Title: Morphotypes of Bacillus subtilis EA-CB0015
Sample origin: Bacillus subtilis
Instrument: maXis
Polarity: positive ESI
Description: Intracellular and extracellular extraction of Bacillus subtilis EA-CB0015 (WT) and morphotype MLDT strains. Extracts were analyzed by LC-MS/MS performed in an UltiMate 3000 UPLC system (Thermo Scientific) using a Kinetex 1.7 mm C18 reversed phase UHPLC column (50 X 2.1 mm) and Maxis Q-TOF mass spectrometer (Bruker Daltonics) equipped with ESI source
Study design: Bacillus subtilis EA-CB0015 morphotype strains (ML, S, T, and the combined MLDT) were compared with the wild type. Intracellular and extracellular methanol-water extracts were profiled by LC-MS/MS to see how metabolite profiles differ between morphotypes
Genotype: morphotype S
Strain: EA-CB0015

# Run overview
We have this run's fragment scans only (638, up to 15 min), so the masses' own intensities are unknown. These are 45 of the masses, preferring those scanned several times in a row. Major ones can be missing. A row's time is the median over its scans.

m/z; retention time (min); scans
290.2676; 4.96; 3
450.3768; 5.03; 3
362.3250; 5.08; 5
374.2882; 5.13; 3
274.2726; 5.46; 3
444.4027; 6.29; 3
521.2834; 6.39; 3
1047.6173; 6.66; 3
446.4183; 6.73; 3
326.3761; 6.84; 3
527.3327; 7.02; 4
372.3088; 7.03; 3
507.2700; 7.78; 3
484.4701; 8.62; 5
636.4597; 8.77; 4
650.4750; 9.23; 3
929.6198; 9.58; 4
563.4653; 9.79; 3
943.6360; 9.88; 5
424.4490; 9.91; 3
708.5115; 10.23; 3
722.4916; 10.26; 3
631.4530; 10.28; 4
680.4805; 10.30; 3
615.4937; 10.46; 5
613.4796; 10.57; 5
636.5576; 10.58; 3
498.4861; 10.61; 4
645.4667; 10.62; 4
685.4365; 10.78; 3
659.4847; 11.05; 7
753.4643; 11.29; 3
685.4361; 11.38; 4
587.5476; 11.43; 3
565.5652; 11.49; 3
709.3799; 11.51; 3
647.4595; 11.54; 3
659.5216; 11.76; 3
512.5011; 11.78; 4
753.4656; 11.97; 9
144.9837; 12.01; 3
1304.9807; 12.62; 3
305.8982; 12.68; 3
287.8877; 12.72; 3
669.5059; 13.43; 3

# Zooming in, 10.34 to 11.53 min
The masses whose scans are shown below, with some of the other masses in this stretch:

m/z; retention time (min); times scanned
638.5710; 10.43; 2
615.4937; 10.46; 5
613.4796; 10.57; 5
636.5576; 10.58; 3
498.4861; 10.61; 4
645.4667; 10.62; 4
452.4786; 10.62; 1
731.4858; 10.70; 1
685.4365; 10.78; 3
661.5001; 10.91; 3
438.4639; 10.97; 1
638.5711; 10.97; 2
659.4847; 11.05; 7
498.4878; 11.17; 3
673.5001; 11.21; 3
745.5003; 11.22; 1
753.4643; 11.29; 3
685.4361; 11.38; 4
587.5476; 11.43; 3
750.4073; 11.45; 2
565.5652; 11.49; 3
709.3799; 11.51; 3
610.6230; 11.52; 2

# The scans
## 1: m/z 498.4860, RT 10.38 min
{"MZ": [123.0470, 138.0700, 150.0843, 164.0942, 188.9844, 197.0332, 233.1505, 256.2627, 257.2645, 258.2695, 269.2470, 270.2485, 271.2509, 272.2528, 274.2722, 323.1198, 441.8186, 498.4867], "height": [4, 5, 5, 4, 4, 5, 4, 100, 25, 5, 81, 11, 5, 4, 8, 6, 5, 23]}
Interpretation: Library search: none. Candidate ion formulas, none certain: C31H64NO3+, score 0.52. Under C31H64NO3+: assigned product ions: 269.2470 C17H33O2+, 256.2627 C16H34NO+.

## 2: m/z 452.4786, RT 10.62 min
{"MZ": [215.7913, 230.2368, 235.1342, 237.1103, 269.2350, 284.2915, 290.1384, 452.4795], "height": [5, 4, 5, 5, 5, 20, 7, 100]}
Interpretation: Best ion formula, uncertain: C30H62NO+. A better scan would help confirm this.

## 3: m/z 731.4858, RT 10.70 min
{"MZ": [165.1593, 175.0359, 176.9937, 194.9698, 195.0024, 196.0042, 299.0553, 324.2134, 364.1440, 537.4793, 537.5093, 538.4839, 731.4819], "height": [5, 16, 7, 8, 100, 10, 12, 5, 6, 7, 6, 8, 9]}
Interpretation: Best ion formula, uncertain: C37H73NaO10P+.
Annotated peaks: 731.4819 C37H73NaO10P+ (precursor); 195.0024 C3H9NaO6P+; 194.9698 C4H4O7P+

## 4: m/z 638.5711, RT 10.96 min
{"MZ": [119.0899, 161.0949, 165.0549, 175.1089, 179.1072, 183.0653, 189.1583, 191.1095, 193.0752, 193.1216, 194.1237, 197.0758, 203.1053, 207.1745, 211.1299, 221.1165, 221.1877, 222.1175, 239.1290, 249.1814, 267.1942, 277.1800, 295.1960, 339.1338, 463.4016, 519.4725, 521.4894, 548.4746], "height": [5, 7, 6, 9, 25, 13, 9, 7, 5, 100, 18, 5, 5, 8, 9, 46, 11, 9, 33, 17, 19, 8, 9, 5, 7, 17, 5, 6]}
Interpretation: Best ion formula, uncertain: C39H76NO5+. This spectrum alone may not be enough to confirm it.
Annotated peaks: 277.1800 C17H25O3+; 267.1942 C16H27O3+; 239.1290 C13H19O4+; 221.1165 C13H17O3+; 207.1745 C14H23O+; 193.1216 C12H17O2+; 183.0653 C9H11O4+; 179.1072 C11H15O2+; 165.0549 C9H9O3+

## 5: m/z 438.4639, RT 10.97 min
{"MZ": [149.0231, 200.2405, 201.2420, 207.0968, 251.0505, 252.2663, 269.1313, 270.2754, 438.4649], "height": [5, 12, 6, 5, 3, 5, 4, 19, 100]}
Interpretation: Best ion formula, uncertain: C29H60NO+. A better scan would help confirm this.

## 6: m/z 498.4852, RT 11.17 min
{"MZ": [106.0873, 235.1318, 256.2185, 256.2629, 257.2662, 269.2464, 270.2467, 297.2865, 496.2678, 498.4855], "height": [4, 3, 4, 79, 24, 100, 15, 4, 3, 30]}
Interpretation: Likely formula C31H63NO3 ([M+H]+, ion C31H64NO3+).
Annotated peaks: 498.4855 C31H64NO3+ (precursor); 269.2464 C17H33O2+; 256.2629 C16H34NO+
Candidates for C31H63NO3 [M+H]+, with the chance of each: 2-[dodecyl(2-hydroxyethyl)amino]ethyl pentadecanoate, CCCCCCCCCCCCCCC(=O)OCCN(CCO)CCCCCCCCCCCC (36%); other (64%)

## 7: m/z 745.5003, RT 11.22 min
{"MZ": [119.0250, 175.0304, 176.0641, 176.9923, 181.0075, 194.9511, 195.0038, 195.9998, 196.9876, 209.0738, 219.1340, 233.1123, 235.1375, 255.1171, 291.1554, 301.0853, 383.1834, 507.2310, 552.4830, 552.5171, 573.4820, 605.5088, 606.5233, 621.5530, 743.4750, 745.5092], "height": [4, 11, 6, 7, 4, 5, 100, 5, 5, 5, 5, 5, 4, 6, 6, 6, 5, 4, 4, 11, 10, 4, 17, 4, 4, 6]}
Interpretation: Likely formula C38H75O10P ([M+Na]+, ion C38H75NaO10P+). Likely class: Glycerophospholipids.
Annotated peaks: 745.5092 C38H75NaO10P+ (precursor); 507.2310 C21H41NaO10P+; 195.0038 C3H9NaO6P+; 176.9923 C3H7NaO5P+

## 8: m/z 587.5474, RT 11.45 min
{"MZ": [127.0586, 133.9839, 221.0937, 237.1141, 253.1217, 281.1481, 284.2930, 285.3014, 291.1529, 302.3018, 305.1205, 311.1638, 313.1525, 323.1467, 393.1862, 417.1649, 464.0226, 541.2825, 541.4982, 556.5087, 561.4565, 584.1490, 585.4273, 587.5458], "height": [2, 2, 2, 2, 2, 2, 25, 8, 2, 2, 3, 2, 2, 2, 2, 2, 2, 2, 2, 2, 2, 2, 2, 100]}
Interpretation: Best ion formula, uncertain: C36H72N2NaO2+. This ion alone may not settle the call.
Annotated peaks: 587.5458 C36H72N2NaO2+ (precursor); 556.5087 C35H67NNaO2+ (CH5N lost); 541.4982 C35H66NaO2+ (CH6N2 lost); 284.2930 C18H38NO+

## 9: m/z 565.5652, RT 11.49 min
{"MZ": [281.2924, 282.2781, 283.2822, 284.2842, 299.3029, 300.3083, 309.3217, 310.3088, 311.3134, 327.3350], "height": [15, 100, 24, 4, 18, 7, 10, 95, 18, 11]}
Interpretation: Likely N-[2-(hexadecanoylamino)ethyl]octadecanamide, CCCCCCCCCCCCCCCCCC(=O)NCCNC(=O)CCCCCCCCCCCCCCC or a close isomer (C36H72N2O2, [M+H]+). Likely class: Fatty Acyls. A better scan would help confirm this.
Annotated peaks: 327.3350 C20H43N2O+; 310.3088 C20H40NO+; 282.2781 C18H36NO+

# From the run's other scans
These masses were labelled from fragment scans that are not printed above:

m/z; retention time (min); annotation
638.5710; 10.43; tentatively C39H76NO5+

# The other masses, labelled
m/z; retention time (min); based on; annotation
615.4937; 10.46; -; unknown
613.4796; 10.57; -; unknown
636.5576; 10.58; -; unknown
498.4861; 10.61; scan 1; unknown
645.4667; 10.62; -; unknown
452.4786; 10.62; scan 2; tentatively C30H62NO+
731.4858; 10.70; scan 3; tentatively C37H73NaO10P+
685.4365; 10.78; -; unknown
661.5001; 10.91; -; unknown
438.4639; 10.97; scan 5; tentatively C29H60NO+
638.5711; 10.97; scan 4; tentatively C39H76NO5+
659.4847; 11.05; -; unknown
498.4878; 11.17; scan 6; probably C31H63NO3 [M+H]+
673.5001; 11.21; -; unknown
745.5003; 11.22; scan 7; probably C38H75O10P [M+Na]+
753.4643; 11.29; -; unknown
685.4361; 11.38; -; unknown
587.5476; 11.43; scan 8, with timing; probably [M+Na]+ of the molecule that gives 565.5652 (likely N-[2-(hexadecanoylamino)ethyl]octadecanamide or an isomer), usually a lab contaminant
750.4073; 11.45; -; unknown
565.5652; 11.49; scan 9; likely N-[2-(hexadecanoylamino)ethyl]octadecanamide or an isomer, C36H72N2O2 [M+H]+, usually a lab contaminant
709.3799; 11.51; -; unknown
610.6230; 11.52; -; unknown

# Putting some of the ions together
- At 11.49 min, 2 masses probably come from one molecule, likely N-[2-(hexadecanoylamino)ethyl]octadecanamide or an isomer (C36H72N2O2), usually a lab contaminant: 565.5652 [M+H]+ and 587.5476 [M+Na]+.